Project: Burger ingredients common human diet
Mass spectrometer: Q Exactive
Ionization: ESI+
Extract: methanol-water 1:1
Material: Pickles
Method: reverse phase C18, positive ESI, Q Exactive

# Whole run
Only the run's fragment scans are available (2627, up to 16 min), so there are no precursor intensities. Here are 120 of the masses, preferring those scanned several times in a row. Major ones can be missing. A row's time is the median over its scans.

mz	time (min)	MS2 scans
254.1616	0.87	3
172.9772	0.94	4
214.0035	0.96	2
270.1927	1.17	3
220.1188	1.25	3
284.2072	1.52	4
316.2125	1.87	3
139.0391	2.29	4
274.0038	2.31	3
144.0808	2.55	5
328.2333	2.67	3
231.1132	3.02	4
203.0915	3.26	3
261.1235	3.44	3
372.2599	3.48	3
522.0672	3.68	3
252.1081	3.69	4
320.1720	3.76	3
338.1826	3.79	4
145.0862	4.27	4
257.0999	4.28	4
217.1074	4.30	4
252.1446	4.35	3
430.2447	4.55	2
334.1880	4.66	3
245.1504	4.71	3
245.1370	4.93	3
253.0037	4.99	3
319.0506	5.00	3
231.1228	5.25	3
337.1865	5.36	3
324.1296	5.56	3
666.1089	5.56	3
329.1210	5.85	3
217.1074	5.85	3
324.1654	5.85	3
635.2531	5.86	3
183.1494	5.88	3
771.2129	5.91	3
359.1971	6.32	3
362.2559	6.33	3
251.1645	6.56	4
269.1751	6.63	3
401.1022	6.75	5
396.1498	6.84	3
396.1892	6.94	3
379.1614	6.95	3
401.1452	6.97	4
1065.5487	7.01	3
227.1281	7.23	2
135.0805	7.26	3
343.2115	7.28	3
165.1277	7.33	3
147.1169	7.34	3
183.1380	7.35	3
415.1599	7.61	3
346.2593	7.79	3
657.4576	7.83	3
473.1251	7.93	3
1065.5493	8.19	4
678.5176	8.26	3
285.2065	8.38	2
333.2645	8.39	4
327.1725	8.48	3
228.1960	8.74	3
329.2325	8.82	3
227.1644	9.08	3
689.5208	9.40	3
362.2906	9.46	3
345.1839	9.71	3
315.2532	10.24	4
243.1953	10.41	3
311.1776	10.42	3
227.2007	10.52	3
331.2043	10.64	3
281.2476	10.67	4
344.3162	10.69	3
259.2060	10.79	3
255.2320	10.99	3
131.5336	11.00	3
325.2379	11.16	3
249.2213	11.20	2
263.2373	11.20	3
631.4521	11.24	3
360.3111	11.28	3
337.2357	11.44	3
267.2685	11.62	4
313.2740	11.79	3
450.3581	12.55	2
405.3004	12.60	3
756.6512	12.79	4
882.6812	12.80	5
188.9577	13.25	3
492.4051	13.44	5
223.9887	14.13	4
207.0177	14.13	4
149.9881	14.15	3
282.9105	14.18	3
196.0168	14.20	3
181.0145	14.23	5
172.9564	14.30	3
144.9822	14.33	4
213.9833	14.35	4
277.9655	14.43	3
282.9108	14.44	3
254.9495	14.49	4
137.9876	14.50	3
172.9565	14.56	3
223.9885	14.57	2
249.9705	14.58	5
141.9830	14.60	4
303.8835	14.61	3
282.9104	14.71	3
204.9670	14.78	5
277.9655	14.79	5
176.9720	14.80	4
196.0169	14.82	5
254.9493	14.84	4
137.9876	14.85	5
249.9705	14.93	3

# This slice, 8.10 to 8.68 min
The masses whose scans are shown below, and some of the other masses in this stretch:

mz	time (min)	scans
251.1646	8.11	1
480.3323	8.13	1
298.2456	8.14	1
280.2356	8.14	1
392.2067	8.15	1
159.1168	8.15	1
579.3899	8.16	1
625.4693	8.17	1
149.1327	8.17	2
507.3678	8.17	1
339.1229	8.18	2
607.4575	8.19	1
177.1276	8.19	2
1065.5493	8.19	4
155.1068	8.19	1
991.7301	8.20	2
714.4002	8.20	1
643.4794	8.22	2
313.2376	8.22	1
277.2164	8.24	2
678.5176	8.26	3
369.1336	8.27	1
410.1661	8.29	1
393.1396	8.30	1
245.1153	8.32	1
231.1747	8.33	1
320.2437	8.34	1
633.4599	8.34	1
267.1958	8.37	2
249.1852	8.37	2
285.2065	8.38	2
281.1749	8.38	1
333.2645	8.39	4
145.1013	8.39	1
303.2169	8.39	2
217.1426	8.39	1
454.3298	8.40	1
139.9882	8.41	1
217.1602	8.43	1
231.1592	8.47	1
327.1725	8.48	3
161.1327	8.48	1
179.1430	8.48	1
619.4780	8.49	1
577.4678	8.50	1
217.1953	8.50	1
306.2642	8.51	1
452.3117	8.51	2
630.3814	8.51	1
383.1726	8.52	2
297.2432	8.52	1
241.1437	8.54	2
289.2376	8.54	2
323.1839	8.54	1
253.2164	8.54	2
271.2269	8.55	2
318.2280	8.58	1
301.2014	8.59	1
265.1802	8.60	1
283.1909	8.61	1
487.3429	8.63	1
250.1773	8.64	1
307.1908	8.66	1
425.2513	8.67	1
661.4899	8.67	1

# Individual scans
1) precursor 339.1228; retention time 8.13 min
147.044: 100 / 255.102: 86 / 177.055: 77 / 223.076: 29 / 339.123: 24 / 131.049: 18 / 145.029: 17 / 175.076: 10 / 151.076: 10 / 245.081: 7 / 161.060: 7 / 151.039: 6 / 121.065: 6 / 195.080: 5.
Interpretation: [M+H]+, C20H18O5, COc1cc(C=CC(=O)CC(=O)C=Cc2ccc(O)cc2)ccc1O, Demethoxycurcumin [level 2].
Assigned peaks: 121.065 C8H9O+ (*C=Cc1ccc(O)cc1) | 131.049 C9H7O+ | 145.029 C9H5O2+ | 147.044 C9H7O2+ coumaroyl acylium | 151.039 C8H7O3+ | 151.076 C9H11O2+ | 161.060 C10H9O2+ (*CC(=O)C=Cc1ccc(O)cc1) | 175.076 C11H11O2+ | 177.055 C10H9O3+ feruloyl acylium | 195.080 C14H11O+ | 223.076 C15H11O2+ | 255.102 C16H15O3+ loss of C4H4O2 | 339.123 precursor

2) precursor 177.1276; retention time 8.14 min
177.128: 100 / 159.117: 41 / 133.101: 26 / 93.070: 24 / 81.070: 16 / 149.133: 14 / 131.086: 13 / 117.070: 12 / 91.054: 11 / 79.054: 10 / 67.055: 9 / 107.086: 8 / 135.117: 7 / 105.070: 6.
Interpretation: Ion formula C12H17O+; adduct and structure open.
Assigned peaks: 67.055 C5H7+ | 79.054 C6H7+ loss of C6H10O | 81.070 C6H9+ loss of C6H8O | 91.054 C7H7+ loss of C5H10O | 93.070 C7H9+ loss of C5H8O | 105.070 C8H9+ loss of C4H8O | 107.086 C8H11+ loss of C4H6O | 117.070 C9H9+ loss of C3H8O | 131.086 C10H11+ loss of C2H6O | 149.133 C11H17+ loss of CO | 159.117 C12H15+ loss of H2O | 177.128 precursor

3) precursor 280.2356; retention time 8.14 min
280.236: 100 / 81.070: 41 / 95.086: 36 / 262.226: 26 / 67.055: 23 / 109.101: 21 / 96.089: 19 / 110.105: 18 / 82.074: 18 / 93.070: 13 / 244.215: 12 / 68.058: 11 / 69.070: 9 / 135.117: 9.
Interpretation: Ion formula C18H31O2+; adduct and structure open. Likely class: Fatty Acyls. The selected precursor is its M+1 isotope peak.

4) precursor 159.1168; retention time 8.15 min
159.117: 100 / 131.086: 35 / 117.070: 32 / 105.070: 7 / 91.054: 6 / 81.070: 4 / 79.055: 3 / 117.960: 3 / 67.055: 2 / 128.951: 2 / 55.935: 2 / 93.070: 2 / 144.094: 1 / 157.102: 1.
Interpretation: Ion formula C12H15+; adduct and structure open.
Assigned peaks: 67.055 C5H7+ loss of C7H8 | 79.055 C6H7+ loss of C6H8 | 81.070 C6H9+ loss of C6H6 | 91.054 C7H7+ loss of C5H8 | 93.070 C7H9+ loss of C5H6 | 105.070 C8H9+ loss of C4H6 | 117.070 C9H9+ loss of C3H6 | 131.086 C10H11+ loss of C2H4 | 159.117 precursor

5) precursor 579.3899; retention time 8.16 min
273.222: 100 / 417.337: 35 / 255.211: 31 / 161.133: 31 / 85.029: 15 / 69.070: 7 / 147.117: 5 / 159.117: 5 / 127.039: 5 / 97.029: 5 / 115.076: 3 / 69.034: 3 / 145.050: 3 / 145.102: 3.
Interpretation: Formula C33H54O8, ion [M+H]+. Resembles Timosaponin a1 (CC1CCC2(OC1)OC1CC3C4CCC5CC(OC6OC(CO)C(O)C(O)C6O)CCC5(C)C4CCC3(C)C1C2C) but not peak for peak; possibly an isomer.
Assigned peaks: 69.070 C5H9+ | 85.029 C4H5O2+ | 97.029 C5H5O2+ | 115.076 C6H11O2+ | 127.039 C6H7O3+ | 145.050 C6H9O4+ | 145.102 C11H13+ | 147.117 C11H15+ | 159.117 C12H15+ | 161.133 C12H17+ | 255.211 C19H27+ | 273.222 C19H29O+

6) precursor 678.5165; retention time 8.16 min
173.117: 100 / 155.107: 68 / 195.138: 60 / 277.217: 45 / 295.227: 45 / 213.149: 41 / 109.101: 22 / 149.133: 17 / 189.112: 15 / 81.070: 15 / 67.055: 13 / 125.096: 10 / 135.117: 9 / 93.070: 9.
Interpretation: C36H72NO10+; most likely C36H68O10 as [M+NH4]+. No structure assigned.
Assigned peaks: 67.055 C5H7+ | 81.070 C6H9+ | 93.070 C7H9+ | 109.101 C8H13+ | 125.096 C8H13O+ | 149.133 C11H17+ | 155.107 C9H15O2+ | 173.117 C9H17O3+ | 189.112 C9H17O4+ | 195.138 C12H19O2+ | 213.149 C12H21O3+ | 277.217 C18H29O2+ | 295.227 C18H31O3+

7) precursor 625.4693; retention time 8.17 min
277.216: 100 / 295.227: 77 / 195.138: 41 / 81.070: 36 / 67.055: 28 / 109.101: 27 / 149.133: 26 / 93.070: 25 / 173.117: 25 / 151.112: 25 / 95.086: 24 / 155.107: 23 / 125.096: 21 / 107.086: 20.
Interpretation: Ion formula C36H65O8+; adduct and structure open.
Assigned peaks: 67.055 C5H7+ | 81.070 C6H9+ | 93.070 C7H9+ | 95.086 C7H11+ | 107.086 C8H11+ | 109.101 C8H13+ | 125.096 C8H13O+ | 149.133 C11H17+ | 151.112 C10H15O+ | 155.107 C9H15O2+ | 173.117 C9H17O3+ | 195.138 C12H19O2+ | 277.216 C18H29O2+ | 295.227 C18H31O3+

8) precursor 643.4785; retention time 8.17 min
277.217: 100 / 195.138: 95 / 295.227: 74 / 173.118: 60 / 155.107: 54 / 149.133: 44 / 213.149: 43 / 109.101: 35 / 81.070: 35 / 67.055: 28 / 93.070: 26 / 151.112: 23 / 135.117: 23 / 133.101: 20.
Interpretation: Appears at about the same time as scan 6, and the two masses fit one molecule, C36H68O10, as [M+NH4]+ there and [M+H-H2O]+ here. So this ion is probably C36H67O9+.
Assigned peaks: 67.055 C5H7+ | 81.070 C6H9+ | 93.070 C7H9+ | 109.101 C8H13+ | 149.133 C11H17+ | 151.112 C10H15O+ | 155.107 C9H15O2+ | 173.118 C9H17O3+ | 195.138 C12H19O2+ | 213.149 C12H21O3+ | 277.217 C18H29O2+ | 295.227 C18H31O3+

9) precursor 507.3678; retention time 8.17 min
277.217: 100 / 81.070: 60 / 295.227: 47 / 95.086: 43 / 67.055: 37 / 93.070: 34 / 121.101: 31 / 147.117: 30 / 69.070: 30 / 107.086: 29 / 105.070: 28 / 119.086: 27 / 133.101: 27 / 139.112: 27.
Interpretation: Ion formula C30H51O6+; adduct and structure open.
Assigned peaks: 67.055 C5H7+ | 69.070 C5H9+ | 81.070 C6H9+ | 93.070 C7H9+ | 95.086 C7H11+ | 105.070 C8H9+ | 107.086 C8H11+ | 119.086 C9H11+ | 139.112 C9H15O+ | 147.117 C11H15+ | 277.217 C18H29O2+ | 295.227 C18H31O3+

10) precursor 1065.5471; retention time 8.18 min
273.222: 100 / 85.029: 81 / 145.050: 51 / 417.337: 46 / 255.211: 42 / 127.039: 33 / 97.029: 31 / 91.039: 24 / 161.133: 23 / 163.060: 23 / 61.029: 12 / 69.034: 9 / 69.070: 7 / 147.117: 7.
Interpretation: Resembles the [M+H]+ spectrum of Shatavarin I (CC(CCC1(O)OC2CC3C4CCC5CC(OC6OC(CO)C(OC7OC(C)C(O)C(O)C7O)C(O)C6OC6OC(CO)C(O)C(O)C6O)CCC5(C)C4CCC3(C)C2C1C)COC1OC(CO)C(O)C(O)C1O, m/z 1067.5633); the precursor differs by -H2. So [M+H]+ of C51H84O23. The formula is firmer than the structure.
Assigned peaks: 85.029 C4H5O2+ | 91.039 C3H7O3+ | 97.029 C5H5O2+ | 127.039 C6H7O3+ | 145.050 C6H9O4+ | 147.117 C11H15+ | 161.133 C12H17+ | 163.060 C6H11O5+ | 255.211 C19H27+ | 273.222 C19H29O+ | 417.337 C27H45O3+

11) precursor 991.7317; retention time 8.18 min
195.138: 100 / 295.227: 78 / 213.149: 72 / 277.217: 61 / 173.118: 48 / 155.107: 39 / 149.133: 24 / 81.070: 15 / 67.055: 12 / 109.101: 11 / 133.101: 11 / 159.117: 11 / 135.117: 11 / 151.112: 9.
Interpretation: Small ions: 173.118 C9H17O3+, 159.117 C12H15+, 155.107 C9H15O2+, 151.112 C10H15O+, 149.133 C11H17+, 109.101 C8H13+, 81.070 C6H9+, 67.055 C5H7+. No confident formula. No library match.

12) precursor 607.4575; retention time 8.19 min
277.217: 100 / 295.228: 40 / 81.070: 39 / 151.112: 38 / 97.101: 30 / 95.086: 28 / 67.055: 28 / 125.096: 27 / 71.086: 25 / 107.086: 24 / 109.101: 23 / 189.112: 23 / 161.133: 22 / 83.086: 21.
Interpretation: Ion formula C36H63O7+; adduct and structure open. Another ion of the same compound would help confirm this.
Assigned peaks: 67.055 C5H7+ | 71.086 C5H11+ | 81.070 C6H9+ | 83.086 C6H11+ | 95.086 C7H11+ | 97.101 C7H13+ | 107.086 C8H11+ | 109.101 C8H13+ | 125.096 C8H13O+ | 151.112 C10H15O+ | 161.133 C12H17+ | 189.112 C9H17O4+ | 277.217 C18H29O2+ | 295.228 C18H31O3+

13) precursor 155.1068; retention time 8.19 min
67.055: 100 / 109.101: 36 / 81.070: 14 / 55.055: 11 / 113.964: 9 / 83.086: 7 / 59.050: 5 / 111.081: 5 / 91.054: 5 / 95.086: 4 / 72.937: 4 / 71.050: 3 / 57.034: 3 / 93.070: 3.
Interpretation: Ion formula C9H15O2+; adduct and structure open.
Assigned peaks: 55.055 C4H7+ | 59.050 C3H7O+ loss of C6H8O | 67.055 C5H7+ loss of C4H8O2 | 81.070 C6H9+ loss of C3H6O2 | 83.086 C6H11+ loss of C3H4O2 | 91.054 C7H7+ | 95.086 C7H11+ loss of C2H4O2 | 109.101 C8H13+ loss of CH2O2 | 111.081 C7H11O+ loss of C2H4O

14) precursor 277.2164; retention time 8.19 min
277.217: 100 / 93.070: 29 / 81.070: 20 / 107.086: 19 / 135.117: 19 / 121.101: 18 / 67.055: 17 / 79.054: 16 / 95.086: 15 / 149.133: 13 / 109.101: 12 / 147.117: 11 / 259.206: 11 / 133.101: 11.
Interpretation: Ion formula C18H29O2+; adduct and structure open.
Assigned peaks: 67.055 C5H7+ | 79.054 C6H7+ | 81.070 C6H9+ | 93.070 C7H9+ | 95.086 C7H11+ | 107.086 C8H11+ | 109.101 C8H13+ | 147.117 C11H15+ | 149.133 C11H17+ | 259.206 C18H27O+ loss of H2O | 277.217 precursor

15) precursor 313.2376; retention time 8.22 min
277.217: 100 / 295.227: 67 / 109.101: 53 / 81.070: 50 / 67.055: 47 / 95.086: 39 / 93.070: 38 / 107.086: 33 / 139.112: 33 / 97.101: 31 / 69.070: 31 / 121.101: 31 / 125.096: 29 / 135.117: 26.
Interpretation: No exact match. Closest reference: FA 18:2;O3 ([M+H-H2O]+ 311.2217), shifted by +2.0157 (+H2). That gives C18H33O4+. Most simply two more hydrogens (a reduced form), position undetermined. The link is tentative.
Assigned peaks: 67.055 C5H7+ | 69.070 C5H9+ | 81.070 C6H9+ | 93.070 C7H9+ | 95.086 C7H11+ | 97.101 C7H13+ | 107.086 C8H11+ | 109.101 C8H13+ | 125.096 C8H13O+ | 139.112 C9H15O+ | 277.217 C18H29O2+ loss of 2 H2O | 295.227 C18H31O3+ loss of H2O

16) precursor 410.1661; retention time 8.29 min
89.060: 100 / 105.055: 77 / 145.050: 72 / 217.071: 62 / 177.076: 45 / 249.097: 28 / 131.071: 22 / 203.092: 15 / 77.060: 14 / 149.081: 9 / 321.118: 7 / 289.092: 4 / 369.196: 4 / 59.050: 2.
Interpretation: C16H28NO11+; most likely C16H24O11 as [M+NH4]+. No structure assigned.
Assigned peaks: 77.060 C3H9O2+ | 89.060 C4H9O2+ | 105.055 C4H9O3+ | 131.071 C6H11O3+ | 145.050 C6H9O4+ | 149.081 C6H13O4+ | 177.076 C7H13O5+ | 203.092 C9H15O5+ | 217.071 C9H13O6+ | 249.097 C10H17O7+ | 289.092 C12H17O8+ | 321.118 C13H21O9+ loss of C3H7NO2
Structure candidates for C16H24O11 [M+NH4]+, most likely first: COC(=O)C(C)OC(=O)C(C)OC(=O)C(C)OC(=O)C(C)OC(=O)C(C)O (in silico) (0.10) | CC(C=O)OC(=O)C(C)OC(=O)OCCCOC(=O)C(C)OC(=O)C(C)O (0.03) | none of these (0.87)

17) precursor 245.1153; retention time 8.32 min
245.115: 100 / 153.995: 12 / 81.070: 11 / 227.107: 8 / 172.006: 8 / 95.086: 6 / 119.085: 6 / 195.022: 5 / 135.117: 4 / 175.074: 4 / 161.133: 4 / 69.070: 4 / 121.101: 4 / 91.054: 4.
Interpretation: Tentative composition C13H18NaO3+. Another ion of the same compound would help confirm this.
Assigned peaks: 69.070 C5H9+ | 81.070 C6H9+ | 91.054 C7H7+ | 95.086 C7H11+ | 119.085 C9H11+ | 161.133 C12H17+ loss of CHNaO3 | 175.074 C9H12NaO2+ loss of C4H6O | 245.115 precursor

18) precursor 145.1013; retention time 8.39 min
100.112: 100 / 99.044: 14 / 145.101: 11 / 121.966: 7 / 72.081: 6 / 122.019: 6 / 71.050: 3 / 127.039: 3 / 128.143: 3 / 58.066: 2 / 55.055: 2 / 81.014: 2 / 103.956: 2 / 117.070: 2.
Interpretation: Ion formula C11H13+; adduct and structure open. Another ion of the same compound would help confirm this. Much of the strong signal is not assigned to this ion.

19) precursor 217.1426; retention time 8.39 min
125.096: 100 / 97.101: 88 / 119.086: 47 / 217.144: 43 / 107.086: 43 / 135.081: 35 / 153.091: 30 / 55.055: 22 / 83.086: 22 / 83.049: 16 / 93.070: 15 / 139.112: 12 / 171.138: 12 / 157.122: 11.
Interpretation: Tentatively azelaic acid monoethyl ester, CCOC(=O)CCCCCCCC(=O)O (C11H20O4, [M+H]+).
Assigned peaks: 55.055 C4H7+ | 83.049 C5H7O+ | 83.086 C6H11+ | 93.070 C7H9+ | 97.101 C7H13+ | 107.086 C8H11+ | 119.086 C9H11+ | 125.096 C8H13O+ loss of C3H8O3 | 135.081 C9H11O+ | 139.112 C9H15O+ loss of C2H6O3 | 153.091 C9H13O2+ | 157.122 C9H17O2+ loss of C2H4O2 | 171.138 C10H19O2+ loss of CH2O2 | 217.144 precursor
Structure candidates for C11H20O4 [M+H]+, most likely first: azelaic acid monoethyl ester, CCOC(=O)CCCCCCCC(=O)O (0.52) | Undecanedioic acid, O=C(O)CCCCCCCCCC(=O)O (0.03) | none of these (0.45)

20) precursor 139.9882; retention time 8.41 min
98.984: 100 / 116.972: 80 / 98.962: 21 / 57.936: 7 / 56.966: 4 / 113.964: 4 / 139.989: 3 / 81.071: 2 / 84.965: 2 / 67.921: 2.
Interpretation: Reads as inorganic or metal-containing ion.

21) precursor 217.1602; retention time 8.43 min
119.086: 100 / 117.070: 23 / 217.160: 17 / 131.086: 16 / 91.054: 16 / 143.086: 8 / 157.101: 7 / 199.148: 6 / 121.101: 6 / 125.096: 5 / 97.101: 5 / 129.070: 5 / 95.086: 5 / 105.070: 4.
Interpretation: Small ions: 157.101 C12H13+, 143.086 C11H11+, 131.086 C10H11+, 125.096 C8H13O+, 119.086 C9H11+, 117.070 C9H9+, 91.054 C7H7+. No confident formula. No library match.

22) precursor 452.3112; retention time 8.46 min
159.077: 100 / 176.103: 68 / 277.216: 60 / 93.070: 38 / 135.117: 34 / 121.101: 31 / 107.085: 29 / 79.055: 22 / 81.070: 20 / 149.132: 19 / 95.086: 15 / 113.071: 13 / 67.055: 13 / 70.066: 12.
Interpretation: C24H42N3O5+; most likely C24H41N3O5 as [M+H]+. No structure assigned.
Assigned peaks: 67.055 C5H7+ | 70.066 C4H8N+ | 79.055 C6H7+ | 81.070 C6H9+ | 93.070 C7H9+ | 95.086 C7H11+ | 107.085 C8H11+ | 113.071 C5H9N2O+ | 149.132 C11H17+ | 159.077 C6H11N2O3+ | 176.103 C6H14N3O3+ | 277.216 C18H29O2+

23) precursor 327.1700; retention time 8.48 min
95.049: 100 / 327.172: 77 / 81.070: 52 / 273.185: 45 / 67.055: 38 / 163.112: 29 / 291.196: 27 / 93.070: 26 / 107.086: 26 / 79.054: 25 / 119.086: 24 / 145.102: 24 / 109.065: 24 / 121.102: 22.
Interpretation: Small ions: 163.112 C11H15O+, 145.102 C11H13+, 119.086 C9H11+, 109.065 C7H9O+, 107.086 C8H11+, 95.049 C6H7O+, 93.070 C7H9+, 81.070 C6H9+, 79.054 C6H7+, 67.055 C5H7+. No confident formula. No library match.

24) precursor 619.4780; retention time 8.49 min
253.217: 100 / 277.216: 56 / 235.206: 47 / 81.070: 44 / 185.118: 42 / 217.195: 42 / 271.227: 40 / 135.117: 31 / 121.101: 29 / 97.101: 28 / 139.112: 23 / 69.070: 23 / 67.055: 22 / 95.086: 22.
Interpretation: Ranked ion formulas (unconfirmed): C34H67O9+ 0.81. If right, neutral C34H66O9, [M+H]+. If C34H67O9+: peaks explained: 277.216 C18H29O2+, 271.227 C16H31O3+, 253.217 C16H29O2+, 235.206 C16H27O+, 217.195 C16H25+, 185.118 C10H17O3+, 139.112 C9H15O+, 97.101 C7H13+, 95.086 C7H11+, 81.070 C6H9+, 69.070 C5H9+, 67.055 C5H7+. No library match.

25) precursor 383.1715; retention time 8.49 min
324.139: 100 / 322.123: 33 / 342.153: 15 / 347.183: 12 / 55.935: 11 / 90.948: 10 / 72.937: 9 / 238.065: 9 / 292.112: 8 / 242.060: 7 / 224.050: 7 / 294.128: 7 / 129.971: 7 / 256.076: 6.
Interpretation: Reads as iron adduct ion (FeC16H34NO4Na+).

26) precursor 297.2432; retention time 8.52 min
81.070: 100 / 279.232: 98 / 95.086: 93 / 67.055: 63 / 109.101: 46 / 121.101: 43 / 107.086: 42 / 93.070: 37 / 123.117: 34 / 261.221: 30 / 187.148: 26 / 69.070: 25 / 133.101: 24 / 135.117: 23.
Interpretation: Tentatively the lipid FA 18:1;O2 (C18H34O4, [M+H-H2O]+).
Assigned peaks: 67.055 C5H7+ | 69.070 C5H9+ | 81.070 C6H9+ | 93.070 C7H9+ | 95.086 C7H11+ | 107.086 C8H11+ | 109.101 C8H13+ | 123.117 C9H15+ | 261.221 C18H29O+ loss of 2 H2O | 279.232 C18H31O2+ loss of H2O

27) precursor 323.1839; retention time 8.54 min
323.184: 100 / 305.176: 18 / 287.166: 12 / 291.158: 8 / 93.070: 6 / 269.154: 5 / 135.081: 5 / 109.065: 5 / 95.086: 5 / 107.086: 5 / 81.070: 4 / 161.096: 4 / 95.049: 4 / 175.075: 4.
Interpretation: C16H28NaO5+; most likely C16H28O5 as [M+Na]+. No structure assigned. Another ion of the same compound would help confirm this.
Assigned peaks: 81.070 C6H9+ | 93.070 C7H9+ | 95.049 C6H7O+ | 95.086 C7H11+ | 107.086 C8H11+ | 109.065 C7H9O+ | 135.081 C9H11O+ | 161.096 C11H13O+ | 175.075 C11H11O2+ | 323.184 precursor

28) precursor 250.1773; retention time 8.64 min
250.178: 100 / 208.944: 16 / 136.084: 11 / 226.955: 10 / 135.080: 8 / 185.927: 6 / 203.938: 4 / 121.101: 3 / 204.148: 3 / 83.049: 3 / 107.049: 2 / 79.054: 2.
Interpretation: Ion formula C13H25NNaO2+; adduct and structure open. Another ion of the same compound would help confirm this.

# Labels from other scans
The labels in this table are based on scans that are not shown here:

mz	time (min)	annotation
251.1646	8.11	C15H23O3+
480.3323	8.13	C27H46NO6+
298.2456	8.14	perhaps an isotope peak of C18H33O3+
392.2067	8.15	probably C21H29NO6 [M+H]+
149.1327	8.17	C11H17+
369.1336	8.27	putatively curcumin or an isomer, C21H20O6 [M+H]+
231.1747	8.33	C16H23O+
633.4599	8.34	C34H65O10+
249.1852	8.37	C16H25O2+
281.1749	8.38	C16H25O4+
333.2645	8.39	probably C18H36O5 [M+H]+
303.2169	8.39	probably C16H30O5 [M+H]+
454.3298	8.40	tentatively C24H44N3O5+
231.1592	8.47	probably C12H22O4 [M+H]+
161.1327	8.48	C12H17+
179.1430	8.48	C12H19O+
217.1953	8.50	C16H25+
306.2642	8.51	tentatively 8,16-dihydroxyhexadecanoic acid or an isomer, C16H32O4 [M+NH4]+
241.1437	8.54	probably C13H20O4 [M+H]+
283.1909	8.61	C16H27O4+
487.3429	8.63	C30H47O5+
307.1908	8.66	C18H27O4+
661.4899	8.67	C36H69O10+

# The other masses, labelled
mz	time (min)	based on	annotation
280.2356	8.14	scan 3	perhaps an isotope peak of C18H31O2+
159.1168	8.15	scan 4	C12H15+
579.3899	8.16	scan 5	tentatively Timosaponin a1 or an isomer, C33H54O8 [M+H]+
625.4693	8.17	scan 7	C36H65O8+
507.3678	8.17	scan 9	C30H51O6+
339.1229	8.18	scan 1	putatively Demethoxycurcumin, C20H18O5 [M+H]+
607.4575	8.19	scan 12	probably C36H63O7+
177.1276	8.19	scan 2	C12H17O+
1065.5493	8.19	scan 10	probably C51H84O23 [M+H]+
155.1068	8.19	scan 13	C9H15O2+
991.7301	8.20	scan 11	unknown
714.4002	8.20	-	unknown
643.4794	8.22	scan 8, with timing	probably [M+H-H2O]+ of the molecule that gives 678.5176 (C36H68O10)
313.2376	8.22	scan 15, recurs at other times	C18H33O4+ (perhaps background, or a peak's tail)
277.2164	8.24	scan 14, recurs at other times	C18H29O2+ (perhaps background, or a peak's tail)
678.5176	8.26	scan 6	probably C36H68O10 [M+NH4]+
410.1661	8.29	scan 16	probably C16H24O11 [M+NH4]+
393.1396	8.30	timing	probably [M+H]+ of the molecule that gives 410.1661 (C16H24O11)
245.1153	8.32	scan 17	tentatively C13H18NaO3+
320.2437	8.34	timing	probably [M+NH4]+ of the molecule that gives 303.2169 (C16H30O5)
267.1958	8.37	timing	probably [M+H-2H2O]+ of the molecule that gives 303.2169 (C16H30O5)
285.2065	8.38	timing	probably [M+H-H2O]+ of the molecule that gives 303.2169 (C16H30O5)
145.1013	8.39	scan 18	probably C11H13+ (the spectrum may be mixed)
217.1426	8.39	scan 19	tentatively azelaic acid monoethyl ester, C11H20O4 [M+H]+
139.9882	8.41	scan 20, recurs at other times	probably an inorganic or metal-containing ion (perhaps background, or a peak's tail)
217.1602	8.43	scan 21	unknown
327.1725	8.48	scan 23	unknown
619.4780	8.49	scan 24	unknown
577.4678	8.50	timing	probably [2M+H]+ of the molecule that gives 306.2642 (tentatively 8,16-dihydroxyhexadecanoic acid or an isomer)
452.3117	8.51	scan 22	probably C24H41N3O5 [M+H]+
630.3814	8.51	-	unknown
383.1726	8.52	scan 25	probably an iron adduct ion
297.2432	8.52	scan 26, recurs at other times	tentatively FA 18:1;O2, C18H34O4 [M+H-H2O]+ (perhaps background, or a peak's tail)
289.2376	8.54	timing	probably [M+H]+ of the molecule that gives 306.2642 (tentatively 8,16-dihydroxyhexadecanoic acid or an isomer)
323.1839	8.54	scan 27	probably C16H28O5 [M+Na]+
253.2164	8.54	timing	probably [M+H-2H2O]+ of the molecule that gives 306.2642 (tentatively 8,16-dihydroxyhexadecanoic acid or an isomer)
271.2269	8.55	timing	probably [M+H-H2O]+ of the molecule that gives 306.2642 (tentatively 8,16-dihydroxyhexadecanoic acid or an isomer)
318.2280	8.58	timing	probably [M+NH4]+ of the molecule that gives 323.1839 (C16H28O5)
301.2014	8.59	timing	probably [M+H]+ of the molecule that gives 323.1839 (C16H28O5)
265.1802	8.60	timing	probably [M+H-2H2O]+ of the molecule that gives 323.1839 (C16H28O5)
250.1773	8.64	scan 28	probably C13H25NNaO2+
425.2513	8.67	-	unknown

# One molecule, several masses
- At 8.26 min, 2 masses probably come from one molecule, C36H68O10: 678.5176 [M+NH4]+ and 643.4794 [M+H-H2O]+.
- At 8.29 min, 2 masses probably come from one molecule, C16H24O11: 410.1661 [M+NH4]+ and 393.1396 [M+H]+.
- At 8.39 min, 4 masses probably come from one molecule, C16H30O5: 303.2169 [M+H]+, 320.2437 [M+NH4]+, 285.2065 [M+H-H2O]+ and 267.1958 [M+H-2H2O]+.
- At 8.51 min, 5 masses probably come from one molecule, tentatively 8,16-dihydroxyhexadecanoic acid or an isomer (C16H32O4): 306.2642 [M+NH4]+, 289.2376 [M+H]+, 271.2269 [M+H-H2O]+, 253.2164 [M+H-2H2O]+ and 577.4678 [2M+H]+.
- At 8.54 min, 4 masses probably come from one molecule, C16H28O5: 323.1839 [M+Na]+, 301.2014 [M+H]+, 318.2280 [M+NH4]+ and 265.1802 [M+H-2H2O]+.